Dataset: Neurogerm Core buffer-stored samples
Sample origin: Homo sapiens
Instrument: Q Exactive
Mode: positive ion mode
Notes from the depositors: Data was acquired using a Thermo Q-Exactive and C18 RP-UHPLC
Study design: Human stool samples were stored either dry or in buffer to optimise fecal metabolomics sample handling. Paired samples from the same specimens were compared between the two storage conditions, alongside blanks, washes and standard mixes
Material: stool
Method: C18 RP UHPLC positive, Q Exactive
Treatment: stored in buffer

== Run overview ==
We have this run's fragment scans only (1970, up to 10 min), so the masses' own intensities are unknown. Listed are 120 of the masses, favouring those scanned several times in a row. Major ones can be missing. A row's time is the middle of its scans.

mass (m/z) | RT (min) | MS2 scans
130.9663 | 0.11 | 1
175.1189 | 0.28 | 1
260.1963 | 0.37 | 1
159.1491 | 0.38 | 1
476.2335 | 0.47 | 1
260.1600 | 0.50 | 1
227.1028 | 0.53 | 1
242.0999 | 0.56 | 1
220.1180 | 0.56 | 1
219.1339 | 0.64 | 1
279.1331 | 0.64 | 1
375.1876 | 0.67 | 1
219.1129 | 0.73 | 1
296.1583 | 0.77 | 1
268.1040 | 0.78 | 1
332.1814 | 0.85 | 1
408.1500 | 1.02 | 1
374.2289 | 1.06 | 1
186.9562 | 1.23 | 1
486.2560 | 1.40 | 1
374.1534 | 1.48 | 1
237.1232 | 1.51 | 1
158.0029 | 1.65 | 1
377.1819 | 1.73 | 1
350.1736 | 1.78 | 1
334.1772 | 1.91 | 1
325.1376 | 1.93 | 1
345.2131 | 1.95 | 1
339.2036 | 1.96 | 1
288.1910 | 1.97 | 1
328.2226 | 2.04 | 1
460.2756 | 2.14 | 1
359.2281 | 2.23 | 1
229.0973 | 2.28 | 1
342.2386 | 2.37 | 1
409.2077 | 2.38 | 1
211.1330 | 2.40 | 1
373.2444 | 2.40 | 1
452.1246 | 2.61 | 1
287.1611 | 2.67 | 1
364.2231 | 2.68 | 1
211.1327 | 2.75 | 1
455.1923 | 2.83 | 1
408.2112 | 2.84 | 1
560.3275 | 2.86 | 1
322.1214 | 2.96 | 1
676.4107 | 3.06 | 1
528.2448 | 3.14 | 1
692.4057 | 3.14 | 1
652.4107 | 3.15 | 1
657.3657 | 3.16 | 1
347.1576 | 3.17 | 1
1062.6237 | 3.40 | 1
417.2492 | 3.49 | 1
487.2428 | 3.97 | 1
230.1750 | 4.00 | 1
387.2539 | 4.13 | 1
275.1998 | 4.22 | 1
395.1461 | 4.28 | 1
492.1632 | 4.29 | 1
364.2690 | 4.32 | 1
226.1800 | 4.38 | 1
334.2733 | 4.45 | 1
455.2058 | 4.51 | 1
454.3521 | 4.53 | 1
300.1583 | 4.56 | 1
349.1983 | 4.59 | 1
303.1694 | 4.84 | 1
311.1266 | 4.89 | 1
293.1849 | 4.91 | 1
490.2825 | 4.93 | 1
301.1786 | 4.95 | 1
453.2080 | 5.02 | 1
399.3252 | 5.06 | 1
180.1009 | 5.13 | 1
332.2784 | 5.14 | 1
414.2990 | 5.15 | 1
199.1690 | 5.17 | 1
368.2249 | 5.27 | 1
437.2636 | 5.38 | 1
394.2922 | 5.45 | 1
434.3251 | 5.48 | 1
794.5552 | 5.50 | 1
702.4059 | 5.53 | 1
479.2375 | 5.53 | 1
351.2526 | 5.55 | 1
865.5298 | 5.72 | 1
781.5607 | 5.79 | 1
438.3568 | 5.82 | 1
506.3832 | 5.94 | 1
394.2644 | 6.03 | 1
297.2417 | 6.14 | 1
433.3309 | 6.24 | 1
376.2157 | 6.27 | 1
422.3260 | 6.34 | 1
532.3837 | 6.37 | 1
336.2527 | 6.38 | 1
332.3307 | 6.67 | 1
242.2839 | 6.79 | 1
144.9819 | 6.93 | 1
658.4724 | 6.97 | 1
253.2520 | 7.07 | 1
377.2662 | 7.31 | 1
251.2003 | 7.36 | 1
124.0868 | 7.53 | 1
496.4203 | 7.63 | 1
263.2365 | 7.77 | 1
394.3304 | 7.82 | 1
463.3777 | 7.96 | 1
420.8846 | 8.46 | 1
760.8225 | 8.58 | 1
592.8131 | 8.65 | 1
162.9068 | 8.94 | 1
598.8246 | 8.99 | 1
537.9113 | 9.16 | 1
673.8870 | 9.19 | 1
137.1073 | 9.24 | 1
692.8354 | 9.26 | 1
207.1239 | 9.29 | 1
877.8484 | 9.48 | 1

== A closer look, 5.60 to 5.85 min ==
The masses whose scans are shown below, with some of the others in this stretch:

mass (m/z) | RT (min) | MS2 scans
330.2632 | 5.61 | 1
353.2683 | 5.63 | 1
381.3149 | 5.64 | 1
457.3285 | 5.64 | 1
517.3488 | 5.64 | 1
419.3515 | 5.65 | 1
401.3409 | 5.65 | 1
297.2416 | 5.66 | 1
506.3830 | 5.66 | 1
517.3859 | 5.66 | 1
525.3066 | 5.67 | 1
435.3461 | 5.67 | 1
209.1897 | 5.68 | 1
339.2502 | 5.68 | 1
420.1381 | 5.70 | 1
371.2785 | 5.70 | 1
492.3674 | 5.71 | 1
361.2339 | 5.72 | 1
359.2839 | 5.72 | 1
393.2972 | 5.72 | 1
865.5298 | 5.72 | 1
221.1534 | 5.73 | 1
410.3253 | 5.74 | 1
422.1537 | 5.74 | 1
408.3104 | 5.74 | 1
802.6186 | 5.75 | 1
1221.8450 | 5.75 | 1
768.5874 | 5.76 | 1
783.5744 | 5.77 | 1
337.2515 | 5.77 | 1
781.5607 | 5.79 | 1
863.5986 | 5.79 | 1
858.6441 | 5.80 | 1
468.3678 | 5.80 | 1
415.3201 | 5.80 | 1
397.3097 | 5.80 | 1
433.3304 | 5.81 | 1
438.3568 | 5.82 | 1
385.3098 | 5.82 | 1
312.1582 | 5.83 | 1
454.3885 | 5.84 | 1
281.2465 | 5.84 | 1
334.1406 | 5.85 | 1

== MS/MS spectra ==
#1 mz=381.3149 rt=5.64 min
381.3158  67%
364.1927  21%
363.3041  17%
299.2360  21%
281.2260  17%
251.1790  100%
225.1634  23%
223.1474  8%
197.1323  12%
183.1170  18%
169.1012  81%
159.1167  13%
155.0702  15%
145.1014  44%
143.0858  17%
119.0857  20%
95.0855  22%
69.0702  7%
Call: The ion is C27H41O+. Estimated probability 0.99.
Peaks:
381.3158 C27H41O+ (precursor)
363.3041 C27H39+ (H2O lost)
299.2360 C21H31O+ (C6H10 lost)
281.2260 C21H29+
251.1790 C19H23+
225.1634 C17H21+
223.1474 C17H19+
197.1323 C15H17+
183.1170 C14H15+
169.1012 C13H13+
159.1167 C12H15+
145.1014 C11H13+
143.0858 C11H11+
119.0857 C9H11+
95.0855 C7H11+
69.0702 C5H9+

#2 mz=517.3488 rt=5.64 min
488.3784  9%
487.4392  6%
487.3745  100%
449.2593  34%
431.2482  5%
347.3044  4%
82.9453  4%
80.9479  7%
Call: Ion formula probably C29H50NaO6+. Another ion of the same compound would help confirm this.

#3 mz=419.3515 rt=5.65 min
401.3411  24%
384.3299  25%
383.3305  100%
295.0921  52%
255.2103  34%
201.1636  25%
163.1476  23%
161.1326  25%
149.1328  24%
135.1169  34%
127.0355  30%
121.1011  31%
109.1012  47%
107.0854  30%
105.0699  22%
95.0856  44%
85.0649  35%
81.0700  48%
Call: The ion is C27H47O3+. Estimated probability 1.00. Likely class: Steroids and steroid derivatives.
Peaks:
401.3411 C27H45O2+ (H2O lost)
383.3305 C27H43O+ (2 H2O lost)
201.1636 C15H21+
163.1476 C12H19+
161.1326 C12H17+
149.1328 C11H17+
135.1169 C10H15+
121.1011 C9H13+
109.1012 C8H13+
107.0854 C8H11+
105.0699 C8H9+
95.0856 C7H11+
85.0649 C5H9O+
81.0700 C6H9+

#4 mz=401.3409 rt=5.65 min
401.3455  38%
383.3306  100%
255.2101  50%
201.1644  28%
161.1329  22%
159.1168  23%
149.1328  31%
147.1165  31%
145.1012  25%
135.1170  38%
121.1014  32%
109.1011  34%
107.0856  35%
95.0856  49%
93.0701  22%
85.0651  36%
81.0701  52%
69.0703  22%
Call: The ion is C27H45O2+. Estimated probability 1.00. Likely class: Steroids and steroid derivatives.
Peaks:
401.3455 C27H45O2+ (precursor)
383.3306 C27H43O+ (H2O lost)
255.2101 C19H27+
201.1644 C15H21+
161.1329 C12H17+
159.1168 C12H15+
149.1328 C11H17+
147.1165 C11H15+
145.1012 C11H13+
135.1170 C10H15+
121.1014 C9H13+
109.1011 C8H13+
107.0856 C8H11+
95.0856 C7H11+
93.0701 C7H9+
85.0651 C5H9O+
81.0701 C6H9+
69.0703 C5H9+

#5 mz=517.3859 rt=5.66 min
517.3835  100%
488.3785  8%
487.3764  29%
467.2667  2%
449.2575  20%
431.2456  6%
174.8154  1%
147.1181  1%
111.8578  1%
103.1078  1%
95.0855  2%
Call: Mass differences fit CH2O to 487.3764. By mass alone: 95.0855 C7H11+.

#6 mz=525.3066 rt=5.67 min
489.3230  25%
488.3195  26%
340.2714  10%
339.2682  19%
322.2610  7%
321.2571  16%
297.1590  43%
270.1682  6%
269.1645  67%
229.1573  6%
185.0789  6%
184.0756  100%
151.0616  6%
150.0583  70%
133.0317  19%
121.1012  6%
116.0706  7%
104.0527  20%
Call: By mass alone: 121.1012 C9H13+, 116.0706 C5H10NO2+.

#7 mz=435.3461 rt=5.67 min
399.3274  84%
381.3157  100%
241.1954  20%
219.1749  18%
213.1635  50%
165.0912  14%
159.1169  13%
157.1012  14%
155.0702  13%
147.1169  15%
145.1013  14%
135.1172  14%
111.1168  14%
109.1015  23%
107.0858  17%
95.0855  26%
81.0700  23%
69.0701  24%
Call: The ion is C27H47O4+. Estimated probability 1.00.
Peaks:
399.3274 C27H43O2+ (2 H2O lost)
381.3157 C27H41O+ (3 H2O lost)
219.1749 C15H23O+
213.1635 C16H21+
165.0912 C10H13O2+
159.1169 C12H15+
157.1012 C12H13+
155.0702 C8H11O3+
147.1169 C11H15+
145.1013 C11H13+
135.1172 C10H15+
111.1168 C8H15+
109.1015 C8H13+
107.0858 C8H11+
95.0855 C7H11+
81.0700 C6H9+
69.0701 C5H9+

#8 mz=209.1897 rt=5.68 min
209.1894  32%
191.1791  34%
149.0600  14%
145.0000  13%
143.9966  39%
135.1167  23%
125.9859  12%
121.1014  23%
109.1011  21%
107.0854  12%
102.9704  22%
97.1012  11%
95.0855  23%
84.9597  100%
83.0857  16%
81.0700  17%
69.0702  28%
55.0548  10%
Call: The ion is C14H25O+. Estimated probability 1.00. Likely class: Fatty Acyls.
Peaks:
209.1894 C14H25O+ (precursor)
191.1791 C14H23+ (H2O lost)
135.1167 C10H15+ (C4H10O lost)
121.1014 C9H13+ (C5H12O lost)
109.1011 C8H13+
107.0854 C8H11+
97.1012 C7H13+
95.0855 C7H11+
83.0857 C6H11+
81.0700 C6H9+
69.0702 C5H9+
55.0548 C4H7+

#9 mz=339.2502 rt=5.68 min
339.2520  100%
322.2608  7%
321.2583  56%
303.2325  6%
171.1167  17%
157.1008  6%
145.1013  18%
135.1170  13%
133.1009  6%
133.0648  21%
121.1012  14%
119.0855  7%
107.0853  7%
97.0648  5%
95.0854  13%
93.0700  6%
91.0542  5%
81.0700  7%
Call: The ion is C18H36NaO4+. Another ion of the same compound would help confirm this.

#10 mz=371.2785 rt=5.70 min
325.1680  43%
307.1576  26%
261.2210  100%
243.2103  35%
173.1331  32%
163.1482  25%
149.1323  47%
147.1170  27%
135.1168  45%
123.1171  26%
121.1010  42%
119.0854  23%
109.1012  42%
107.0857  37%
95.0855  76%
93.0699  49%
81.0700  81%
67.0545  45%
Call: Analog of MG 18:3; mass difference +18.0106, +H2O. Ion formula C21H39O5+. Most simply water added: a hydrated form, or a less dehydrated ion of the same compound, position undetermined. The scaffold is a hypothesis.
Peaks:
261.2210 C18H29O+
243.2103 C18H27+
173.1331 C13H17+
163.1482 C12H19+
149.1323 C11H17+
147.1170 C11H15+
135.1168 C10H15+
123.1171 C9H15+
121.1010 C9H13+
119.0854 C9H11+
109.1012 C8H13+
107.0857 C8H11+
95.0855 C7H11+
93.0699 C7H9+
81.0700 C6H9+
67.0545 C5H7+

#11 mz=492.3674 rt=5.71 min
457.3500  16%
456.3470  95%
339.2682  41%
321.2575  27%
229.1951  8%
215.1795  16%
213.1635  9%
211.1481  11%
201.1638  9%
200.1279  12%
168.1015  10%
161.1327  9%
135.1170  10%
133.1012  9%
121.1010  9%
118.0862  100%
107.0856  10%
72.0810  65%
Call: Val-UDCA, CC(C)C(NC(=O)CCC(C)C1CCC2C3C(O)CC4CC(O)CCC4(C)C3CCC12C)C(=O)O or a close isomer (C29H49NO5, [M+H]+). Estimated probability 0.94.
Peaks:
456.3470 C29H46NO3+ (2 H2O lost)
229.1951 C17H25+
215.1795 C16H23+
213.1635 C16H21+
211.1481 C16H19+
201.1638 C15H21+
200.1279 C10H18NO3+
168.1015 C9H14NO2+
161.1327 C12H17+
135.1170 C10H15+
133.1012 C10H13+
121.1010 C9H13+
118.0862 C5H12NO2+
107.0856 C8H11+
72.0810 C4H10N+

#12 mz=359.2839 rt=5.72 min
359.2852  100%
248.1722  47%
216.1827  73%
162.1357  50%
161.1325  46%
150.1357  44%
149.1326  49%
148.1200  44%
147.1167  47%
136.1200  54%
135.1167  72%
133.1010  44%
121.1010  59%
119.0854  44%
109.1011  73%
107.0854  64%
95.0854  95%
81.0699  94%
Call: By mass alone: 149.1326 C11H17+, 147.1167 C11H15+, 135.1167 C10H15+, 133.1010 C10H13+, 121.1010 C9H13+, 119.0854 C9H11+, 109.1011 C8H13+, 107.0854 C8H11+, 95.0854 C7H11+, 81.0699 C6H9+.

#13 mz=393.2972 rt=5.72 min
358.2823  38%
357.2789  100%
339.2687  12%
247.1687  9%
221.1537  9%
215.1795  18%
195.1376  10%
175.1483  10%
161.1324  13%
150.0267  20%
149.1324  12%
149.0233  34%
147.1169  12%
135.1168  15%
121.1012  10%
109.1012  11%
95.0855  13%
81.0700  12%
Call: C24H41O4+; most likely C24H40O4 as [M+H]+. No structure assigned. Estimated probability 0.92. Likely class: Steroids and steroid derivatives.
Peaks:
357.2789 C24H37O2+ (2 H2O lost)
339.2687 C24H35O+ (3 H2O lost)
247.1687 C16H23O2+
221.1537 C14H21O2+
215.1795 C16H23+
195.1376 C12H19O2+
175.1483 C13H19+
161.1324 C12H17+
149.1324 C11H17+
149.0233 C8H5O3+
147.1169 C11H15+
135.1168 C10H15+
121.1012 C9H13+
109.1012 C8H13+
95.0855 C7H11+
81.0700 C6H9+
Chance of each structure:
0.07 Hyodeoxycholic acid, CC(CCC(=O)O)C1CCC2C3CC(O)C4CC(O)CCC4(C)C3CCC12C as [M+H]+
0.06 1beta,3alpha-Dihydroxy-5beta-cholan-24-oic Acid, CC(CCC(=O)O)C1CCC2C3CCC4CC(O)CC(O)C4(C)C3CCC12C as [M+H]+
0.06 Deoxycholic acid, CC(CCC(=O)O)C1CCC2C3CCC4CC(O)CCC4(C)C3CC(O)C12C as [M+H]+
0.06 CC(CCC(=O)O)C1CCC(C)C2C(O)CC3CC(O)CCC3(C)C2CC(O)C1 as [M+H-H2O]+
0.05 CC(CCC(=O)O)C1CCC2C3CCC4CC(O)CCC4(C)C3C(O)CC12C as [M+H]+
0.70 something else

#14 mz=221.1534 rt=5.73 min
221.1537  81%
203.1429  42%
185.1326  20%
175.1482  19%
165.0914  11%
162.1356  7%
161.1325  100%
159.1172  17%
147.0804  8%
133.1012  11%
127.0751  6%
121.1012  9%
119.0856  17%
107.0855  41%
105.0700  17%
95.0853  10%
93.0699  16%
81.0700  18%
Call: The ion is C14H21O2+. Estimated probability 1.00.
Peaks:
221.1537 C14H21O2+ (precursor)
203.1429 C14H19O+ (H2O lost)
185.1326 C14H17+ (2 H2O lost)
175.1482 C13H19+ (CH2O2 lost)
165.0914 C10H13O2+ (C4H8 lost)
161.1325 C12H17+ (C2H4O2 lost)
159.1172 C12H15+ (C2H6O2 lost)
147.0804 C10H11O+ (C4H10O lost)
133.1012 C10H13+ (C4H8O2 lost)
127.0751 C7H11O2+ (C7H10 lost)
121.1012 C9H13+
119.0856 C9H11+
107.0855 C8H11+
105.0700 C8H9+
95.0853 C7H11+
93.0699 C7H9+
81.0700 C6H9+

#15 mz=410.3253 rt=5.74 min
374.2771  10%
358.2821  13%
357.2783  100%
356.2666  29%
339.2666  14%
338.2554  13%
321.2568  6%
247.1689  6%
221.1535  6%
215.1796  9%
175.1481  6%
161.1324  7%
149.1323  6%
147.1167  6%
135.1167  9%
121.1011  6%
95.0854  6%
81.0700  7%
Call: Appears at about the same time as scan 13, and together they fit one molecule, C24H40O4, as [M+H]+ there and [M+NH4]+ here. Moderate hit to Deoxycholic acid, C1(C(C)CCC(=O)O)CCC2C3CCC4CC(O)CCC4(C)C3CC(O)C12C; C24H40O4 as [M+NH4]+. The formula is firmer than the structure. Could also be ChenoDeoxyCholic acid (CC(CCC(=O)O)C1CCC2C3C(O)CC4CC(O)CCC4(C)C3CCC12C). Class: Steroids and steroid derivatives.
Peaks:
357.2783 C24H37O2+ (2 H2O + NH3 lost)
339.2666 C24H35O+
321.2568 C24H33+
221.1535 C14H21O2+
215.1796 C16H23+
175.1481 C13H19+
161.1324 C12H17+
149.1323 C11H17+
147.1167 C11H15+
135.1167 C10H15+
121.1011 C9H13+
95.0854 C7H11+
81.0700 C6H9+

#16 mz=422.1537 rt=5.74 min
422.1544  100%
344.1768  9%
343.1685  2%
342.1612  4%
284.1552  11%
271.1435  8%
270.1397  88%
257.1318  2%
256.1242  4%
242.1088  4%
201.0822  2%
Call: Tentatively CC(C)c1nc(N(C)S(C)(=O)=O)nc(-c2ccc(F)cc2)c1C=CC1OCCO1 or a related isomer (C20H24FN3O4S, [M+H]+). Estimated probability 0.52.
Peaks:
422.1544 C20H25FN3O4S+ (precursor)
344.1768 C19H23FN3O2+ (CH2O2S lost)
342.1612 C19H21FN3O2+ (CH4O2S lost)
284.1552 C17H19FN3+
270.1397 C16H17FN3+
256.1242 C15H15FN3+
242.1088 C14H13FN3+

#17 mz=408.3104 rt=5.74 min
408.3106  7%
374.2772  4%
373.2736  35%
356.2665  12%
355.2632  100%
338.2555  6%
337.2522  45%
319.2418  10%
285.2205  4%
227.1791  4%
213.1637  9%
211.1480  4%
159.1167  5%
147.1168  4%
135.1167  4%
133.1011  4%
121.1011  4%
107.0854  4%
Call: Tentatively 7alpha-hydroxy-3-oxo-5beta-cholan-24-oate, CC(CCC(=O)O)C1CCC2C3C(O)CC4CC(=O)CCC4(C)C3CCC12C or a related isomer (C24H38O4, [M+NH4]+). Estimated probability 0.68. Likely class: Steroids and steroid derivatives.
Peaks:
408.3106 C24H42NO4+ (precursor)
373.2736 C24H37O3+ (H2O + NH3 lost)
355.2632 C24H35O2+ (2 H2O + NH3 lost)
337.2522 C24H33O+
319.2418 C24H31+
213.1637 C16H21+
159.1167 C12H15+
147.1168 C11H15+
107.0854 C8H11+

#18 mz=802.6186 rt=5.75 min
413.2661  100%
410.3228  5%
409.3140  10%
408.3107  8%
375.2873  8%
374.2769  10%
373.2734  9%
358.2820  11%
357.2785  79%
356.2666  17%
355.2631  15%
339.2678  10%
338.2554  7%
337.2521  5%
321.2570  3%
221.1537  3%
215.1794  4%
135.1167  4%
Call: Appears at about the same time as scan 15, and the two masses fit one molecule, C24H40O4, as [M+NH4]+ there and [2M+NH4]+ here. That would make the ion C48H84NO8+.

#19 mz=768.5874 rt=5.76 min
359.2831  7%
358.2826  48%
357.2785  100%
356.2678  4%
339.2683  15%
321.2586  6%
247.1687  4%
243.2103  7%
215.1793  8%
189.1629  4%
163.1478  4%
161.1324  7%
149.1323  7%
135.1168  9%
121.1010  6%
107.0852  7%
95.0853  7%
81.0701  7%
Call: By mass alone: 161.1324 C12H17+, 149.1323 C11H17+, 135.1168 C10H15+, 121.1010 C9H13+, 107.0852 C8H11+, 95.0853 C7H11+, 81.0701 C6H9+.

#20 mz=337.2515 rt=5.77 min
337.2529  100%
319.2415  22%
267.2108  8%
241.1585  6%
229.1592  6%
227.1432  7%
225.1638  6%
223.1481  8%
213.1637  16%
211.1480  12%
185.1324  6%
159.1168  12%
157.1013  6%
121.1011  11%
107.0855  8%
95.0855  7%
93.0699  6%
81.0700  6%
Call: The ion is C24H33O+. Possibly formed in the source. Estimated probability 0.99.
Peaks:
337.2529 C24H33O+ (precursor)
319.2415 C24H31+ (H2O lost)
267.2108 C20H27+ (C4H6O lost)
241.1585 C17H21O+ (C7H12 lost)
229.1592 C16H21O+
227.1432 C16H19O+
225.1638 C17H21+
223.1481 C17H19+
213.1637 C16H21+
211.1480 C16H19+
185.1324 C14H17+
159.1168 C12H15+
157.1013 C12H13+
121.1011 C9H13+
107.0855 C8H11+
95.0855 C7H11+
93.0699 C7H9+
81.0700 C6H9+

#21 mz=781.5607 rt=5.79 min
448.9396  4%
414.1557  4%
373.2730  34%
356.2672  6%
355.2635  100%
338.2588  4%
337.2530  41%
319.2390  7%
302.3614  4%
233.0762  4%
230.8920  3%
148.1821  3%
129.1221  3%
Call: Elutes with scan 17, and the two masses fit one molecule, C24H38O4, as [M+NH4]+ there and [2M+H]+ here. The ion is then C48H77O8+.
Peaks:
373.2730 C24H37O3+
355.2635 C24H35O2+
337.2530 C24H33O+

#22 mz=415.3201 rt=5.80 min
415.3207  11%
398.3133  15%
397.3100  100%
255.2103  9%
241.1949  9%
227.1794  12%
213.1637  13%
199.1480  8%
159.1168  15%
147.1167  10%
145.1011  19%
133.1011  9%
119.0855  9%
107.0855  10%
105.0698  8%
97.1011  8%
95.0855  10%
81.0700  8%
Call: The ion is C27H43O3+. Estimated probability 1.00. Likely class: Steroids and steroid derivatives.
Peaks:
415.3207 C27H43O3+ (precursor)
397.3100 C27H41O2+ (H2O lost)
255.2103 C19H27+
241.1949 C18H25+
227.1794 C17H23+
213.1637 C16H21+
199.1480 C15H19+
159.1168 C12H15+
147.1167 C11H15+
145.1011 C11H13+
133.1011 C10H13+
119.0855 C9H11+
107.0855 C8H11+
105.0698 C8H9+
97.1011 C7H13+
95.0855 C7H11+
81.0700 C6H9+

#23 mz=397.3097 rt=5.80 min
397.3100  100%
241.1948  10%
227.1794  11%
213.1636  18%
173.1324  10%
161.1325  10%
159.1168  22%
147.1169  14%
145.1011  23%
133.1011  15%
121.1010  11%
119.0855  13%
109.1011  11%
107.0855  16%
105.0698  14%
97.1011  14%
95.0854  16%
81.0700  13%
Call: The ion is C27H41O2+. Estimated probability 1.00. Likely class: Steroids and steroid derivatives.
Peaks:
397.3100 C27H41O2+ (precursor)
241.1948 C18H25+
227.1794 C17H23+
213.1636 C16H21+
173.1324 C13H17+
161.1325 C12H17+
159.1168 C12H15+
147.1169 C11H15+
145.1011 C11H13+
133.1011 C10H13+
121.1010 C9H13+
119.0855 C9H11+
109.1011 C8H13+
107.0855 C8H11+
105.0698 C8H9+
97.1011 C7H13+
95.0854 C7H11+
81.0700 C6H9+

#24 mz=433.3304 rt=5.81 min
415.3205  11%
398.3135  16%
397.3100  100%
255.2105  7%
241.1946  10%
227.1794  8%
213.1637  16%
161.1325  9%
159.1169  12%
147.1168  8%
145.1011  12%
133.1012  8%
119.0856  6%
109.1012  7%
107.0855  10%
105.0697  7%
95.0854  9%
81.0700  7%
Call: trihydroxycholestanoic acid, C27H46O5, [M+H-H2O]+, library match (level 2). SMILES CC(CCCC(C)C1CCC2C3C(O)CC4CC(O)CCC4(C)C3CC(O)C12C)C(=O)O. Compound class: Lipids and lipid-like molecules > Steroids and steroid derivatives.
Peaks:
415.3205 C27H43O3+ (H2O lost)
397.3100 C27H41O2+ (2 H2O lost)
255.2105 C19H27+
241.1946 C18H25+
227.1794 C17H23+
213.1637 C16H21+
161.1325 C12H17+
159.1169 C12H15+
147.1168 C11H15+
145.1011 C11H13+
133.1012 C10H13+
119.0856 C9H11+
109.1012 C8H13+
107.0855 C8H11+
105.0697 C8H9+
95.0854 C7H11+

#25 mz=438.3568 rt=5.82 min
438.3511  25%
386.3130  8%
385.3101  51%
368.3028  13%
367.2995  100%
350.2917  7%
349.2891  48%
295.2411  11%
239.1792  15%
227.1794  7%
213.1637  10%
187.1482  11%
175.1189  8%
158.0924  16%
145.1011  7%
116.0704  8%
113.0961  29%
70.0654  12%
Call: Tentatively CCC(=O)CCC(C)C1CCC2C3C(O)CC4CC(O)CCC4(C)C3CC(O)C12C or a related isomer (C26H44O4, [M+NH4]+). Estimated probability 0.51. Likely class: Steroids and steroid derivatives.
Peaks:
385.3101 C26H41O2+ (2 H2O + NH3 lost)
367.2995 C26H39O+
349.2891 C26H37+
239.1792 C18H23+
227.1794 C17H23+
213.1637 C16H21+
187.1482 C14H19+
145.1011 C11H13+
113.0961 C7H13O+
Chance of each structure for C26H44O4 [M+NH4]+:
0.40 CCC(=O)CCC(C)C1CCC2C3C(O)CC4CC(O)CCC4(C)C3CC(O)C12C
0.07 CC(C=O)CC(C)C1CCC2C3C(O)C(C)C4CC(O)CCC4(C)C3CC(O)C12C
0.04 CC(=O)CCC(C)C1CCC2C3C(O)CC4(C)CC(O)CCC4(C)C3CC(O)C12C
0.04 CCC(=O)CCC(C)C1CCC2C3CC(O)C4CC(O)CCC4(C)C3CC(O)C12C
0.45 something else

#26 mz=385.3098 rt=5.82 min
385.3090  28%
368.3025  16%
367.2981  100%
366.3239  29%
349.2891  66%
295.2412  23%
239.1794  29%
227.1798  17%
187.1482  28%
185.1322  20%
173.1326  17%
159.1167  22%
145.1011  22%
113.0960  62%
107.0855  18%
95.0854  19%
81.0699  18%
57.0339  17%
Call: Appears at about the same time as scan 25, and together they fit one molecule, C26H44O4, as [M+NH4]+ there and [M+H-2H2O]+ here. The ion is then C26H41O2+.
Peaks:
385.3090 C26H41O2+ (precursor)
367.2981 C26H39O+ (H2O lost)
349.2891 C26H37+ (2 H2O lost)
295.2412 C22H31+ (C4H10O2 lost)
239.1794 C18H23+
227.1798 C17H23+
187.1482 C14H19+
185.1322 C14H17+
173.1326 C13H17+
159.1167 C12H15+
145.1011 C11H13+
113.0960 C7H13O+
107.0855 C8H11+
95.0854 C7H11+
81.0699 C6H9+
57.0339 C3H5O+

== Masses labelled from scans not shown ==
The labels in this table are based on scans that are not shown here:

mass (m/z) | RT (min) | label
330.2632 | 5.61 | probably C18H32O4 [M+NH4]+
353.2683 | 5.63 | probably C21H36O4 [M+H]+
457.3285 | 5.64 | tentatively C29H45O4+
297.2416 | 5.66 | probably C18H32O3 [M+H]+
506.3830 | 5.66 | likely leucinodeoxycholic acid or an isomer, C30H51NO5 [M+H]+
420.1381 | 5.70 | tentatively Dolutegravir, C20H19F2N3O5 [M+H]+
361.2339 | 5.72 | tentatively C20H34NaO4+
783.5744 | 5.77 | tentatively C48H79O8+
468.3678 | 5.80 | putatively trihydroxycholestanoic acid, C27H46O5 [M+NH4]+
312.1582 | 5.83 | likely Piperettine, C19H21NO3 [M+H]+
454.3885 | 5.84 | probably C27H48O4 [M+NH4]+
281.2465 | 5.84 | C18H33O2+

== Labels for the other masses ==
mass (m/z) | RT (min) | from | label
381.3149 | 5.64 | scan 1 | C27H41O+
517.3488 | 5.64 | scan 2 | tentatively C29H50NaO6+
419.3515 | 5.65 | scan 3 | C27H47O3+
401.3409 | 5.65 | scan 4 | C27H45O2+
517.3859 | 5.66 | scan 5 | unknown
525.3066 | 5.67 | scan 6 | unknown
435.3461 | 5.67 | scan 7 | C27H47O4+
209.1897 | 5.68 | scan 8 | C14H25O+
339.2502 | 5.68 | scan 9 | probably C18H36NaO4+
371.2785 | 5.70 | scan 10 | C21H39O5+
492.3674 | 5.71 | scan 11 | Val-UDCA or an isomer, C29H49NO5 [M+H]+
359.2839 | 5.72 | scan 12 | unknown
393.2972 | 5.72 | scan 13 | probably C24H40O4 [M+H]+
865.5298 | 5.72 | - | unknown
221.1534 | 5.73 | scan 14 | C14H21O2+
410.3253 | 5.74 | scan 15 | tentatively Deoxycholic acid or an isomer, C24H40O4 [M+NH4]+
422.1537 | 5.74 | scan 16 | tentatively CC(C)c1nc(N(C)S(C)(=O)=O)nc(-c2ccc(F)cc2)c1C=CC1OCCO1 or an isomer, C20H24FN3O4S [M+H]+
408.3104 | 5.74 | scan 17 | tentatively 7alpha-hydroxy-3-oxo-5beta-cholan-24-oate or an isomer, C24H38O4 [M+NH4]+
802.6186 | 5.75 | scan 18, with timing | probably [2M+NH4]+ of the molecule that gives 410.3253 (tentatively Deoxycholic acid or an isomer)
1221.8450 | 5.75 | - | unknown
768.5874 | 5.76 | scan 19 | unknown
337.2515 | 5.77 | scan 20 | C24H33O+
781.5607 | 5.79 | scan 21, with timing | probably [2M+H]+ of the molecule that gives 408.3104 (tentatively 7alpha-hydroxy-3-oxo-5beta-cholan-24-oate or an isomer)
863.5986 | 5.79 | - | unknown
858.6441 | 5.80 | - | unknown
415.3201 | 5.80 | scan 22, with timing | probably [M+H-2H2O]+ of the molecule that gives 468.3678 (putatively trihydroxycholestanoic acid)
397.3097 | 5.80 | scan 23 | C27H41O2+
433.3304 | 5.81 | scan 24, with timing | probably [M+H-H2O]+ of the molecule that gives 468.3678 (putatively trihydroxycholestanoic acid)
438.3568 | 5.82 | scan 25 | tentatively CCC(=O)CCC(C)C1CCC2C3C(O)CC4CC(O)CCC4(C)C3CC(O)C12C or an isomer, C26H44O4 [M+NH4]+
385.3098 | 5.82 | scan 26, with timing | probably [M+H-2H2O]+ of the molecule that gives 438.3568 (C26H44O4)
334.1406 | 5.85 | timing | probably [M+Na]+ of the molecule that gives 312.1582 (likely Piperettine)

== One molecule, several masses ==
- At 5.74 min, 2 masses probably come from one molecule, tentatively Deoxycholic acid or an isomer (C24H40O4): 410.3253 [M+NH4]+ and 802.6186 [2M+NH4]+.
- At 5.74 min, 2 masses probably come from one molecule, tentatively 7alpha-hydroxy-3-oxo-5beta-cholan-24-oate or an isomer (C24H38O4): 408.3104 [M+NH4]+ and 781.5607 [2M+H]+.
- At 5.80 min, 3 masses probably come from one molecule, putatively trihydroxycholestanoic acid (C27H46O5): 468.3678 [M+NH4]+, 433.3304 [M+H-H2O]+ and 415.3201 [M+H-2H2O]+.
- At 5.82 min, 2 masses probably come from one molecule, tentatively CCC(=O)CCC(C)C1CCC2C3C(O)CC4CC(O)CCC4(C)C3CC(O)C12C or an isomer (C26H44O4): 438.3568 [M+NH4]+ and 385.3098 [M+H-2H2O]+.
- At 5.83 min, 2 masses probably come from one molecule, likely Piperettine (C19H21NO3): 312.1582 [M+H]+ and 334.1406 [M+Na]+.